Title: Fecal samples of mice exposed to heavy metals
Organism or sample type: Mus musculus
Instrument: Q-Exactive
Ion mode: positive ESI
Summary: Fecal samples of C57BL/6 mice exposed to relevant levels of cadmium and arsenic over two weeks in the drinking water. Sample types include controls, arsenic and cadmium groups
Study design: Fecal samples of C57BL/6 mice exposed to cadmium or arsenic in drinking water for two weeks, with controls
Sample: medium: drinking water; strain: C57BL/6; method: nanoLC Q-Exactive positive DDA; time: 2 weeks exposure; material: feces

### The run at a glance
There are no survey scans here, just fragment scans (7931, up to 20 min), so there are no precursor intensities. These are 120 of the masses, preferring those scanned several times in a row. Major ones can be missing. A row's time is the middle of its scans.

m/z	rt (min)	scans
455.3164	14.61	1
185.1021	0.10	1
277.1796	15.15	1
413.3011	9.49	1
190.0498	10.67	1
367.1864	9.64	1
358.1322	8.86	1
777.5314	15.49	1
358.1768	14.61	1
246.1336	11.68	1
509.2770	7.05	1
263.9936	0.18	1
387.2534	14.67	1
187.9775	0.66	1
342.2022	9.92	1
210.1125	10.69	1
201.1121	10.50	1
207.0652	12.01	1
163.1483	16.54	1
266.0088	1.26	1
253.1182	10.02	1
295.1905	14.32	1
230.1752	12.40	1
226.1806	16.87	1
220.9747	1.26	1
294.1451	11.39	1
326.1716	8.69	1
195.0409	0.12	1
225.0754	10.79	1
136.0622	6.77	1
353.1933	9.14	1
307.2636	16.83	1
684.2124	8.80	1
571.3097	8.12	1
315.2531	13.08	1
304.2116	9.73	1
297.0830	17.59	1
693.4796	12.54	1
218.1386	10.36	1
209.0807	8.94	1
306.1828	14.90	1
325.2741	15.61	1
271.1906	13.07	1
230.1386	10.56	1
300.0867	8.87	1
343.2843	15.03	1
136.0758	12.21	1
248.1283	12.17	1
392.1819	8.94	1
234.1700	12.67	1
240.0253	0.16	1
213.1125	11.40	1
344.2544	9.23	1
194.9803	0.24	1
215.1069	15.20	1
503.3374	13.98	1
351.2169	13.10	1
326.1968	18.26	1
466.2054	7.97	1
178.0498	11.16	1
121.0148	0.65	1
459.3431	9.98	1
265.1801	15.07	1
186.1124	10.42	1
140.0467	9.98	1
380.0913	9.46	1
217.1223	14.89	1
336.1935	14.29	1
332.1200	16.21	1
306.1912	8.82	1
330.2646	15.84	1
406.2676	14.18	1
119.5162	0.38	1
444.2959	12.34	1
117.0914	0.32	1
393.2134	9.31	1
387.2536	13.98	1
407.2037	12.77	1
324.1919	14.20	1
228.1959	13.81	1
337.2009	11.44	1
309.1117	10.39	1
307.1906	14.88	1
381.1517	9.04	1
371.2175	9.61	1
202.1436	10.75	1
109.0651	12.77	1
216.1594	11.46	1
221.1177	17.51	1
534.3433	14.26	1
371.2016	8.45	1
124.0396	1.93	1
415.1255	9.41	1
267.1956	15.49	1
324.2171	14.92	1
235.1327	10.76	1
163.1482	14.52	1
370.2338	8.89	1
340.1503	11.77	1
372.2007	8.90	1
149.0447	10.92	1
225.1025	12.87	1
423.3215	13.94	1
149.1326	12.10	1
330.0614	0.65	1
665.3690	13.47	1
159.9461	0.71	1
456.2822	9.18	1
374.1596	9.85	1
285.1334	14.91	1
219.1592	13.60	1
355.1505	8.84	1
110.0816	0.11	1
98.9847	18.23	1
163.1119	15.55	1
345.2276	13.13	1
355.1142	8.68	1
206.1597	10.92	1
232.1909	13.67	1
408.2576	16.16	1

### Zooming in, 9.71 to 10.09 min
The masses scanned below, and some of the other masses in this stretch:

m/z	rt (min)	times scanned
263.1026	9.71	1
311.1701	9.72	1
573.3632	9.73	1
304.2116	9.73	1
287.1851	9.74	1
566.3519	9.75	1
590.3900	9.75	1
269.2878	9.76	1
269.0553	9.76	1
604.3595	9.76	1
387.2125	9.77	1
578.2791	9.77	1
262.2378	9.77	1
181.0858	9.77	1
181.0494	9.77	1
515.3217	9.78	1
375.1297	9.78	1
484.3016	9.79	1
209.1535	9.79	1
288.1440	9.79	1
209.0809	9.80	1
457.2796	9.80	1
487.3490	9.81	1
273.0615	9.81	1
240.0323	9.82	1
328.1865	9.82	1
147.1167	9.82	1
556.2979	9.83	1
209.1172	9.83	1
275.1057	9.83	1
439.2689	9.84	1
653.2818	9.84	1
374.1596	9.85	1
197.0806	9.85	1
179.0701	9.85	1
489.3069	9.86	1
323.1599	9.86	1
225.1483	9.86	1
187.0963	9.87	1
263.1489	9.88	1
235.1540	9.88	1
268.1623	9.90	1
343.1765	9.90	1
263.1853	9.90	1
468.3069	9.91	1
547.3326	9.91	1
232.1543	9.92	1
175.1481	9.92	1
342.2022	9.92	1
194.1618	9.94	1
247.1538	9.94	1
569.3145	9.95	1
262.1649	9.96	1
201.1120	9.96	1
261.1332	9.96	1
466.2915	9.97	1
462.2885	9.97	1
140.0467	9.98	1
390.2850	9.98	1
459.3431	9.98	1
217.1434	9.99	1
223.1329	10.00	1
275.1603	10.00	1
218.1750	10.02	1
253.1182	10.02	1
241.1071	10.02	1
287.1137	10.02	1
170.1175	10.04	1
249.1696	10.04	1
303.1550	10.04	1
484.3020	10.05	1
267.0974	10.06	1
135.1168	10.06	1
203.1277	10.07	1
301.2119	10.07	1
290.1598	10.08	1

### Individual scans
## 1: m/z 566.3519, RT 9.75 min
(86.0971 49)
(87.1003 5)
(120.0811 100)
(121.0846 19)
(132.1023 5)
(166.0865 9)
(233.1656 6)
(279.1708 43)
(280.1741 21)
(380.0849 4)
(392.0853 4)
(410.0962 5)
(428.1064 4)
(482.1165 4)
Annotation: Low-mass fragments fit 120.0811 C8H10N+, 86.0971 C5H12N+. Commonly read as 120.0811 (phenylalanine immonium), 86.0971 (leucine or isoleucine immonium), though other structures fit.

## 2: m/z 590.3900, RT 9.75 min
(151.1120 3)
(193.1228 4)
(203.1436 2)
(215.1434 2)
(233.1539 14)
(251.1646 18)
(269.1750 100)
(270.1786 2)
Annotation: Best ion formula, uncertain: C30H56NO10+. This ion alone may not settle the call. (p = 0.81).
Assigned peaks: 269.1750 = C15H25O4+ | 251.1646 = C15H23O3+ | 233.1539 = C15H21O2+

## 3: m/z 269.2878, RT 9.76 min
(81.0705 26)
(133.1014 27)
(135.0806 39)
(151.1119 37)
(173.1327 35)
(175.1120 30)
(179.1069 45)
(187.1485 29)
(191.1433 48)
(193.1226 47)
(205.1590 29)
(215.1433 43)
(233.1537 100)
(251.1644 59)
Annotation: Unknown.

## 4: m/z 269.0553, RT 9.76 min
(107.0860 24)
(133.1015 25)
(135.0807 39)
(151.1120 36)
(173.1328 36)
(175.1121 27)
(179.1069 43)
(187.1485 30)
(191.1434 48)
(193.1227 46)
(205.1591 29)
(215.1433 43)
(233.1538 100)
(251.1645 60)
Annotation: No annotation.

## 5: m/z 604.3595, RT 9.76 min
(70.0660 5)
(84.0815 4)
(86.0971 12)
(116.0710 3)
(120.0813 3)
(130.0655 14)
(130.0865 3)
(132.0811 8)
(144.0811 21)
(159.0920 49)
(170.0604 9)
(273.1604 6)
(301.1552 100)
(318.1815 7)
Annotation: Low-mass fragments fit 159.0920 C10H11N2+, 144.0811 C10H10N+, 132.0811 C9H10N+, 130.0655 C9H8N+, 86.0971 C5H12N+, 70.0660 C4H8N+. Commonly read as 159.0920 (tryptophan immonium), though other structures fit. Ranked ion formulas (unconfirmed): C32H50N3O8+ 0.18.

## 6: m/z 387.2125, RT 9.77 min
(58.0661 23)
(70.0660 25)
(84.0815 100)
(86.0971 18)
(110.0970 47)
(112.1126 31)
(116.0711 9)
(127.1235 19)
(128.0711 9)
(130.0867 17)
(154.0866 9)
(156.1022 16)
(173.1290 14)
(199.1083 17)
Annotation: Low-mass fragments fit 128.0711 C6H10NO2+, 127.1235 C7H15N2+, 116.0711 C5H10NO2+, 112.1126 C7H14N+, 110.0970 C7H12N+, 86.0971 C5H12N+, 84.0815 C5H10N+, 70.0660 C4H8N+, 58.0661 C3H8N+. Commonly read as 86.0971 (leucine or isoleucine immonium), 84.0815 (lysine or pipecolate immonium), 70.0660 (proline immonium), though other structures fit. Ranked ion formulas (unconfirmed): C18H31N2O7+ 0.42.

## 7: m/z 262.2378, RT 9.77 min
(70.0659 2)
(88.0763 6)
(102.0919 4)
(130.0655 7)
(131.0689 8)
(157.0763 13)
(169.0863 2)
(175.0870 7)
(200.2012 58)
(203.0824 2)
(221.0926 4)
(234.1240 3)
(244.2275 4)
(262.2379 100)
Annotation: [M+H]+ of C14H31NO3; best candidate, uncertain: 2-[2-(2-hydroxyethoxy)ethyl-octylamino]ethanol, CCCCCCCCN(CCO)CCOCCO. A better scan would help confirm this. (p = 0.64).
Assigned peaks: 262.2379 = precursor | 244.2275 = C14H30NO2+ | 200.2012 = C12H26NO+ | 102.0919 = C5H12NO+ | 88.0763 = C4H10NO+
Ranked candidates for C14H31NO3 [M+H]+: 2-[2-(2-hydroxyethoxy)ethyl-octylamino]ethanol, CCCCCCCCN(CCO)CCOCCO: 64% | other: 36%

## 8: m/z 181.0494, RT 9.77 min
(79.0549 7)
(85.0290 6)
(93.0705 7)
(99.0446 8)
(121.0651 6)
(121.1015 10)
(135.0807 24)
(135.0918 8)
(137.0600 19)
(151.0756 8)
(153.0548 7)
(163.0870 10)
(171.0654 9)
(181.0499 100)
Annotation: Best ion formula, uncertain: C9H9O4+. (p = 0.86).
Assigned peaks: 181.0499 = precursor | 153.0548 = C8H9O3+ | 137.0600 = C8H9O2+ | 99.0446 = C5H7O2+ | 93.0705 = C7H9+ | 85.0290 = C4H5O2+ | 79.0549 = C6H7+
Ranked candidates for C9H10O5 [M+H-H2O]+: Syringic acid, COc1cc(C(=O)O)cc(OC)c1O: 14% | other: 86%

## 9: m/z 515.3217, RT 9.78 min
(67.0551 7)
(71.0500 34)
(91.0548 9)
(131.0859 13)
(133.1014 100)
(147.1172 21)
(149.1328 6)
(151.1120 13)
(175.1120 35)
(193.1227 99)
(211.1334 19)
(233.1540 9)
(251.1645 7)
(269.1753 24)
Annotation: Ranked ion formulas (unconfirmed): C27H47O9+ 0.83. If right, neutral C27H46O9, [M+H]+. Assuming C27H47O9+: fragment formulas: 269.1753 C15H25O4+, 251.1645 C15H23O3+, 233.1540 C15H21O2+, 211.1334 C12H19O3+, 193.1227 C12H17O2+, 175.1120 C12H15O+, 151.1120 C10H15O+, 149.1328 C11H17+, 147.1172 C11H15+, 133.1014 C10H13+, 131.0859 C10H11+, 91.0548 C7H7+, 71.0500 C4H7O+, 67.0551 C5H7+.

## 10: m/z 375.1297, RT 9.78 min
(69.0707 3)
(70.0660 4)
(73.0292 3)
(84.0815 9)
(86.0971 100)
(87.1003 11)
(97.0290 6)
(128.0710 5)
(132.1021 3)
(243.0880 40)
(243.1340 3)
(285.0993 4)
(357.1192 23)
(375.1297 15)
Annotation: Best ion formula, uncertain: C17H19N4O6+. (p = 0.68).
Assigned peaks: 375.1297 = precursor | 357.1192 = C17H17N4O5+ | 128.0710 = C6H10NO2+ | 97.0290 = C5H5O2+ | 86.0971 = C5H12N+ | 84.0815 = C5H10N+
Ranked candidates for C17H18N4O6 [M+H]+: Vitamin B2 aldehyde, Cc1cc2nc3c(=O)[nH]c(=O)nc-3n(CC(O)C(O)C(O)C=O)c2cc1C: 41% | Cc1cc2nc3c(=O)[nH]c(=O)nc-3n(CC3OC(O)C(O)C3O)c2cc1C: 11% | Cc1cc2nc3c(=O)[nH]c(=O)nc-3n(C3OCC(O)C(O)C3O)c2cc1C: 6% | other: 42%

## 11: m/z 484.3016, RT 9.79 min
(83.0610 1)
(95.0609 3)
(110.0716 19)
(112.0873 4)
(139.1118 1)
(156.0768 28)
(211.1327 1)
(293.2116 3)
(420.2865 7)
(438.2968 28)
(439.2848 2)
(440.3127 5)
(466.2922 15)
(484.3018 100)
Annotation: Best ion formula, uncertain: C24H42N3O7+. This ion alone may not settle the call. (p = 0.61).
Assigned peaks: 484.3018 = precursor | 466.2922 = C24H40N3O6+ | 440.3127 = C23H42N3O5+ | 438.2968 = C23H40N3O5+ | 420.2865 = C23H38N3O4+ | 293.2116 = C18H29O3+ | 156.0768 = C6H10N3O2+ | 112.0873 = C5H10N3+ | 110.0716 = C5H8N3+ | 95.0609 = C5H7N2+ | 83.0610 = C4H7N2+

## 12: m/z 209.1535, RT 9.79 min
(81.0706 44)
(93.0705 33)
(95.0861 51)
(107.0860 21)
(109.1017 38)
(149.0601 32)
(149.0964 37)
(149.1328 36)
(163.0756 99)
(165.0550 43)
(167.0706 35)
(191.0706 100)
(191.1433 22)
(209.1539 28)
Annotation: Likely formula C13H20O2 ([M+H]+, ion C13H21O2+). (p = 0.81).
Assigned peaks: 209.1539 = precursor | 191.1433 = C13H19O+ | 149.1328 = C11H17+ | 149.0964 = C10H13O+ | 109.1017 = C8H13+ | 107.0860 = C8H11+ | 95.0861 = C7H11+ | 93.0705 = C7H9+ | 81.0706 = C6H9+

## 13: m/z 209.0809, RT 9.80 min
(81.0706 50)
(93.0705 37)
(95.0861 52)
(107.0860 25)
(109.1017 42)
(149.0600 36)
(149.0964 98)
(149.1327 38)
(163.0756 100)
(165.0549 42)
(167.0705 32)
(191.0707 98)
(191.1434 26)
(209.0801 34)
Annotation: The ion is C11H13O4+. (p = 1.00).
Assigned peaks: 209.0801 = precursor | 191.0707 = C11H11O3+ | 167.0705 = C9H11O3+ | 165.0549 = C9H9O3+ | 163.0756 = C10H11O2+ | 149.0600 = C9H9O2+ | 109.1017 = C8H13+ | 107.0860 = C8H11+ | 95.0861 = C7H11+ | 93.0705 = C7H9+ | 81.0706 = C6H9+

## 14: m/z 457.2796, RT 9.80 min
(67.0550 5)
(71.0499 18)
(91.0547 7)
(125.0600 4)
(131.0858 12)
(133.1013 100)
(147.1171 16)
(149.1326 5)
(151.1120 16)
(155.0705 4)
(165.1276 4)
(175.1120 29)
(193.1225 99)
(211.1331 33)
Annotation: Best ion formula, uncertain: C24H41O8+. (p = 0.81).
Assigned peaks: 211.1331 = C12H19O3+ | 193.1225 = C12H17O2+ | 175.1120 = C12H15O+ | 151.1120 = C10H15O+ | 149.1326 = C11H17+ | 147.1171 = C11H15+ | 133.1013 = C10H13+ | 131.0858 = C10H11+ | 125.0600 = C7H9O2+ | 91.0547 = C7H7+ | 71.0499 = C4H7O+ | 67.0550 = C5H7+

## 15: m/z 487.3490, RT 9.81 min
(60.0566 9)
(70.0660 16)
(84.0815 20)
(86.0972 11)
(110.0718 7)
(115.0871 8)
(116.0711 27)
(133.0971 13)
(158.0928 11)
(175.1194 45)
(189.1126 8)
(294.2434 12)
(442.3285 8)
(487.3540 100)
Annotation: Precursor loses CH3NO to 442.3285. Ranked ion formulas (unconfirmed): C24H47N4O6+ 0.57. If right, neutral C24H46N4O6, [M+H]+. Assuming C24H47N4O6+: assigned product ions: 442.3285 C23H44N3O5+, 294.2434 C18H32NO2+, 189.1126 C9H17O4+, 175.1194 C6H15N4O2+, 158.0928 C6H12N3O2+, 133.0971 C5H13N2O2+, 116.0711 C5H10NO2+, 115.0871 C5H11N2O+, 110.0718 C5H8N3+, 86.0972 C5H12N+, 84.0815 C5H10N+, 70.0660 C4H8N+.

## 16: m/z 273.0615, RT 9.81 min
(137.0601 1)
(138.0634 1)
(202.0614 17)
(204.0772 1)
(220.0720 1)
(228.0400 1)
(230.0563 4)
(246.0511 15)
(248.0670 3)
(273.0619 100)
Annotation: Precursor loses HCN to 246.0511, HNCO to 230.0563. Ranked ion formulas (unconfirmed): C12H9N4O4+ 0.09.

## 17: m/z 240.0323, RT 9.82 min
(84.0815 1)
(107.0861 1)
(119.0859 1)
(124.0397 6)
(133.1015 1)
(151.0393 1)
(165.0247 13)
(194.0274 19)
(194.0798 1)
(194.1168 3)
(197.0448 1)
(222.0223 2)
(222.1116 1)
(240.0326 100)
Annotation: Best ion formula, uncertain: C10H10NO4S+. A better scan would help confirm this. (p = 0.76).
Assigned peaks: 240.0326 = precursor | 222.0223 = C10H8NO3S+ | 194.0274 = C9H8NO2S+ | 165.0247 = C8H7NOS+• | 124.0397 = C6H6NO2+

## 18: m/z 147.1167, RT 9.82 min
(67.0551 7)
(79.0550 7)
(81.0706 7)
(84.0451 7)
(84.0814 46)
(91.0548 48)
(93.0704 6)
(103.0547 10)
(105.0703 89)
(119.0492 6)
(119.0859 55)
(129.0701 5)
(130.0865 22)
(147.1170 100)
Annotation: Precursor loses C2H4 to 119.0859, C3H6 to 105.0703, C4H8 to 91.0548. Low-mass fragments fit 119.0859 C9H11+, 105.0703 C8H9+, 103.0547 C8H7+, 93.0704 C7H9+, 91.0548 C7H7+, 81.0706 C6H9+, 79.0550 C6H7+, 67.0551 C5H7+. Commonly read as 91.0548 (benzyl or tropylium), though other structures fit.

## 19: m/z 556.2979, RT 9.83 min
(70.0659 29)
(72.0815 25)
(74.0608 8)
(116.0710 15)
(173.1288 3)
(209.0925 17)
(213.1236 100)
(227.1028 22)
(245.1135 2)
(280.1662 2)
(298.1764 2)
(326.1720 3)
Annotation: The ion is C25H42N5O9+. (p = 0.99). Class: Polypeptides.
Assigned peaks: 227.1028 = C10H15N2O4+ | 213.1236 = C10H17N2O3+ | 209.0925 = C10H13N2O3+ | 116.0710 = C5H10NO2+ | 74.0608 = C3H8NO+ | 72.0815 = C4H10N+ | 70.0659 = C4H8N+

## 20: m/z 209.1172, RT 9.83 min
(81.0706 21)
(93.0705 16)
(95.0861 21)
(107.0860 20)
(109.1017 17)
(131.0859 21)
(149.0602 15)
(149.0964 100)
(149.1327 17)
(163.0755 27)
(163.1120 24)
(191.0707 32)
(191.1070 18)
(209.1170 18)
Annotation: The ion is C12H17O3+. (p = 1.00).
Assigned peaks: 209.1170 = precursor | 191.1070 = C12H15O2+ | 163.1120 = C11H15O+ | 163.0755 = C10H11O2+ | 149.0964 = C10H13O+ | 149.0602 = C9H9O2+ | 131.0859 = C10H11+ | 109.1017 = C8H13+ | 107.0860 = C8H11+ | 95.0861 = C7H11+ | 93.0705 = C7H9+ | 81.0706 = C6H9+

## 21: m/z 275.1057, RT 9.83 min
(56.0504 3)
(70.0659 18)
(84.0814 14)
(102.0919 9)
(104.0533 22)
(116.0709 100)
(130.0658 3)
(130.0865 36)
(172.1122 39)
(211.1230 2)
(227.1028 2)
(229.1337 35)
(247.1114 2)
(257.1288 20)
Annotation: Likely formula C11H18N2O4S ([M+H]+, ion C11H19N2O4S+). (p = 0.74).
Assigned peaks: 130.0865 = C6H12NO2+ | 116.0709 = C5H10NO2+ | 104.0533 = C4H10NS+ | 102.0919 = C5H12NO+ | 84.0814 = C5H10N+ | 70.0659 = C4H8N+
Ranked candidates for C11H18N2O4S [M+H]+: CSCCC(NC=O)C(=O)N1CCCC1C(=O)O (in silico): 20% | other: 80%

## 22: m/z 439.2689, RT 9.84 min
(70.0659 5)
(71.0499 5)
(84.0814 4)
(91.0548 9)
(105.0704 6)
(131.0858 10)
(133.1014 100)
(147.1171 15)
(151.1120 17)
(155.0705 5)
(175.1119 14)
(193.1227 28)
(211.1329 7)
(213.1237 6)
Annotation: Best ion formula, uncertain: C24H39O7+. This ion alone may not settle the call. (p = 0.74).
Assigned peaks: 211.1329 = C12H19O3+ | 193.1227 = C12H17O2+ | 175.1119 = C12H15O+ | 155.0705 = C8H11O3+ | 151.1120 = C10H15O+ | 147.1171 = C11H15+ | 133.1014 = C10H13+ | 131.0858 = C10H11+ | 105.0704 = C8H9+ | 91.0548 = C7H7+ | 71.0499 = C4H7O+

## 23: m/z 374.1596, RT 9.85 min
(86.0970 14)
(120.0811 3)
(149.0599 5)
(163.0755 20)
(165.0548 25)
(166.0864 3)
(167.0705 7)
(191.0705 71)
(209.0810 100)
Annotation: Best ion formula, uncertain: C20H24NO6+. (p = 0.90).
Assigned peaks: 209.0810 = C11H13O4+ | 191.0705 = C11H11O3+ | 167.0705 = C9H11O3+ | 165.0548 = C9H9O3+ | 163.0755 = C10H11O2+ | 149.0599 = C9H9O2+ | 86.0970 = C5H12N+

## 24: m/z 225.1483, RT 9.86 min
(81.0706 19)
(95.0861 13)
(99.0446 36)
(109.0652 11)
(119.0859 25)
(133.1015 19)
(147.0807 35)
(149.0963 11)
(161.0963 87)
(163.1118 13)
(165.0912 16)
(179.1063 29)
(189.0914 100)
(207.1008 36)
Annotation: Likely formula C13H20O3 ([M+H]+, ion C13H21O3+). (p = 0.72).
Assigned peaks: 165.0912 = C10H13O2+ | 163.1118 = C11H15O+ | 161.0963 = C11H13O+ | 149.0963 = C10H13O+ | 147.0807 = C10H11O+ | 133.1015 = C10H13+ | 119.0859 = C9H11+ | 109.0652 = C7H9O+ | 99.0446 = C5H7O2+ | 95.0861 = C7H11+ | 81.0706 = C6H9+

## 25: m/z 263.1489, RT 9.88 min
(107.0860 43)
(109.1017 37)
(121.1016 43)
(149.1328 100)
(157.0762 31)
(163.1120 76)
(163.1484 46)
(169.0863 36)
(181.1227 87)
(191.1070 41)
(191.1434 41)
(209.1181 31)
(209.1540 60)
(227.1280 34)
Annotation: Best ion formula, uncertain: C12H23O6+. (p = 0.63).
Assigned peaks: 227.1280 = C12H19O4+ | 209.1181 = C12H17O3+ | 191.1070 = C12H15O2+ | 181.1227 = C11H17O2+ | 169.0863 = C9H13O3+ | 163.1120 = C11H15O+ | 149.1328 = C11H17+ | 121.1016 = C9H13+ | 109.1017 = C8H13+ | 107.0860 = C8H11+

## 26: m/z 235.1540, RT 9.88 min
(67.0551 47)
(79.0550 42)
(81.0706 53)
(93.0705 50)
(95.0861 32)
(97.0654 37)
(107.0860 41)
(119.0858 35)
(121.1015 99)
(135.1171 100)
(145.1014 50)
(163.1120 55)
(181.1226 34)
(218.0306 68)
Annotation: Precursor loses 3 H2O to 181.1226. Low-mass fragments fit 107.0860 C8H11+, 95.0861 C7H11+, 93.0705 C7H9+, 81.0706 C6H9+, 79.0550 C6H7+, 67.0551 C5H7+.

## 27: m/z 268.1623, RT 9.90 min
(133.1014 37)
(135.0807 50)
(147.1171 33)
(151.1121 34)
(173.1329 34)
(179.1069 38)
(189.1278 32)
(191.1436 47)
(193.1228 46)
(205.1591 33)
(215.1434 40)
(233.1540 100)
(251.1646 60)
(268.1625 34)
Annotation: Best ion formula, uncertain: C15H23O4+. What was isolated is the M+1 isotope of that ion. (p = 0.70)

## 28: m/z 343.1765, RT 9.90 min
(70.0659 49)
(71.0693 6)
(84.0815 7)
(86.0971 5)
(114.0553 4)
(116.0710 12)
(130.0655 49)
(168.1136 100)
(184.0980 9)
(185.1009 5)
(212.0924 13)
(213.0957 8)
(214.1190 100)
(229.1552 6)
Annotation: Likely formula C18H22N4O3 ([M+H]+, ion C18H23N4O3+). (p = 0.72).
Assigned peaks: 214.1190 = C9H16N3O3+ | 212.0924 = C8H12N4O3+• | 184.0980 = C9H14NO3+ | 168.1136 = C8H14N3O+ | 130.0655 = C9H8N+ | 116.0710 = C5H10NO2+ | 114.0553 = C5H8NO2+ | 86.0971 = C5H12N+ | 84.0815 = C5H10N+ | 70.0659 = C4H8N+

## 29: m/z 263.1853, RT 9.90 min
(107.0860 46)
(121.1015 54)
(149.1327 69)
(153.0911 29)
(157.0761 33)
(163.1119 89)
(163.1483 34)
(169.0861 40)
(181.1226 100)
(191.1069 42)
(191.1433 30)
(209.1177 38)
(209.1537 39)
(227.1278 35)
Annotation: Best ion formula, uncertain: C13H27O5+. (p = 0.78).
Assigned peaks: 209.1537 = C13H21O2+ | 191.1433 = C13H19O+ | 181.1226 = C11H17O2+ | 163.1483 = C12H19+ | 163.1119 = C11H15O+ | 149.1327 = C11H17+ | 121.1015 = C9H13+ | 107.0860 = C8H11+

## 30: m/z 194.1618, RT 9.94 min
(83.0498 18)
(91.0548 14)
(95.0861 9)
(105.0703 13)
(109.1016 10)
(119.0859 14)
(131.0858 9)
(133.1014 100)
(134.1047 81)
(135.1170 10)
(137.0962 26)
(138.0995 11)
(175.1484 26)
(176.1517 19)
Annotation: Likely formula C13H20O ([M+H]+, ion C13H21O+). What was isolated is the M+1 isotope of that ion. (p = 0.75)

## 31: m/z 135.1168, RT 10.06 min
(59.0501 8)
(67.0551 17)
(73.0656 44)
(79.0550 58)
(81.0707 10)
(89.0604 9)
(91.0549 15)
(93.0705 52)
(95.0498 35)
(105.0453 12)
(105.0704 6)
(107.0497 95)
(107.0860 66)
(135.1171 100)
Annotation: The ion is C10H15+. Possibly formed in the source. (p = 1.00).
Assigned peaks: 135.1171 = precursor | 107.0860 = C8H11+ | 105.0704 = C8H9+ | 93.0705 = C7H9+ | 91.0549 = C7H7+ | 81.0707 = C6H9+ | 79.0550 = C6H7+ | 67.0551 = C5H7+

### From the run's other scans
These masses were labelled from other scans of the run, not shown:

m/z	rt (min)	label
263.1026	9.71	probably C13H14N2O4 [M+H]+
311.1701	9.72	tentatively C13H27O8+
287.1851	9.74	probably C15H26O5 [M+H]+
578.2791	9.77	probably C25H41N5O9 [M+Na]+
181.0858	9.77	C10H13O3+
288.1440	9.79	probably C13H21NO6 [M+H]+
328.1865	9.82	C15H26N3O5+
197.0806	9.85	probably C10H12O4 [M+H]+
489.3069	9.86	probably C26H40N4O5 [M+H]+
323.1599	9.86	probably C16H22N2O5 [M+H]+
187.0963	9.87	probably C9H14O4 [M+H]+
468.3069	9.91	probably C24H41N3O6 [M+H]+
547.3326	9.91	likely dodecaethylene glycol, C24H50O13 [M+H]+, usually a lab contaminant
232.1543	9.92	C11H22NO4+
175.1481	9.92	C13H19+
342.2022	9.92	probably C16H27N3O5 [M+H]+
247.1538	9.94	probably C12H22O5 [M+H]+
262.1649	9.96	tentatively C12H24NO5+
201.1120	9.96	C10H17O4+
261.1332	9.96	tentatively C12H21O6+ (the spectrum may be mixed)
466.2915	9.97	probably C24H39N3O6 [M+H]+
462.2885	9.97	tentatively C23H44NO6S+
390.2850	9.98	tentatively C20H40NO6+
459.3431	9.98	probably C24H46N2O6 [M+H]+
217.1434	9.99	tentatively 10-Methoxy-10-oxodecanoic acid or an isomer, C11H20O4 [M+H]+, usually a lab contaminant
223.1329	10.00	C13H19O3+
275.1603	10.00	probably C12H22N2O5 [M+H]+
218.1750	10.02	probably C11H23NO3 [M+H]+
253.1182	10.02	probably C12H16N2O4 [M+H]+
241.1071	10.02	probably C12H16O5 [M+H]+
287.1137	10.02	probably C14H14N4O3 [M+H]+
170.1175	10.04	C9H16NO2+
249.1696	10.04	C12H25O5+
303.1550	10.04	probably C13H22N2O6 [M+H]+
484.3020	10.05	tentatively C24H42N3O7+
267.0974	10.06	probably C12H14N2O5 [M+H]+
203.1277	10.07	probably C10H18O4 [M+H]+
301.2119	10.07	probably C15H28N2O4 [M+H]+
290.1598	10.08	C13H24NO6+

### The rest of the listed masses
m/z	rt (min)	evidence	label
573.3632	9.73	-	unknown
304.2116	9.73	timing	probably [M+NH4]+ of the molecule that gives 287.1851 (C15H26O5)
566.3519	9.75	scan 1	unknown
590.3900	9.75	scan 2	tentatively C30H56NO10+
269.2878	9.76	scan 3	unknown
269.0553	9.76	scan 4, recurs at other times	unknown (perhaps background, or a peak's tail)
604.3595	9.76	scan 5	unknown
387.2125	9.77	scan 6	unknown
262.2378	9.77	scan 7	tentatively 2-[2-(2-hydroxyethoxy)ethyl-octylamino]ethanol, C14H31NO3 [M+H]+, usually a lab contaminant
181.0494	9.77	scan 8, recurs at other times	tentatively C9H9O4+ (perhaps background, or a peak's tail)
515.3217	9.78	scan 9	unknown
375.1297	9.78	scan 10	tentatively C17H19N4O6+
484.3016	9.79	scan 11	tentatively C24H42N3O7+
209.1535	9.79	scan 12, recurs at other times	probably C13H20O2 [M+H]+ (perhaps background, or a peak's tail)
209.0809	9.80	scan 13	C11H13O4+
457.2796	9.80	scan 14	tentatively C24H41O8+
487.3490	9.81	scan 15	unknown
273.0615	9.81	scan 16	unknown
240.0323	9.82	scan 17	tentatively C10H10NO4S+
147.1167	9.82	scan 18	unknown
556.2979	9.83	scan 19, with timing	probably [M+H]+ of the molecule that gives 578.2791 (C25H41N5O9)
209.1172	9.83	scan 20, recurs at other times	C12H17O3+ (perhaps background, or a peak's tail)
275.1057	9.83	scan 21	probably C11H18N2O4S [M+H]+
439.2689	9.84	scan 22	tentatively C24H39O7+
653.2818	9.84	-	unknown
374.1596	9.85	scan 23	tentatively C20H24NO6+
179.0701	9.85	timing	probably [M+H-H2O]+ of the molecule that gives 197.0806 (C10H12O4)
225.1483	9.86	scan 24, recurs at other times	probably C13H20O3 [M+H]+ (perhaps background, or a peak's tail)
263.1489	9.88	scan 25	tentatively C12H23O6+
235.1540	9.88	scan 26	unknown
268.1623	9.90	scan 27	perhaps an isotope peak of C15H23O4+
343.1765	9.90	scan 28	probably C18H22N4O3 [M+H]+
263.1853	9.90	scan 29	tentatively C13H27O5+
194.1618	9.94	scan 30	perhaps an isotope peak of C13H21O+
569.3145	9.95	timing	probably [M+Na]+ of the molecule that gives 547.3326 (likely dodecaethylene glycol), usually a lab contaminant
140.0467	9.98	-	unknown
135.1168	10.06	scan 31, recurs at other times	C10H15+ (perhaps background, or a peak's tail)

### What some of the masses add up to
- At 9.74 min, 2 masses probably come from one molecule, C15H26O5: 287.1851 [M+H]+ and 304.2116 [M+NH4]+.
- At 9.77 min, 2 masses probably come from one molecule, C25H41N5O9: 578.2791 [M+Na]+ and 556.2979 [M+H]+.
- At 9.85 min, 2 masses probably come from one molecule, C10H12O4: 197.0806 [M+H]+ and 179.0701 [M+H-H2O]+.
- At 9.91 min, 2 masses probably come from one molecule, likely dodecaethylene glycol (C24H50O13), usually a lab contaminant: 547.3326 [M+H]+ and 569.3145 [M+Na]+.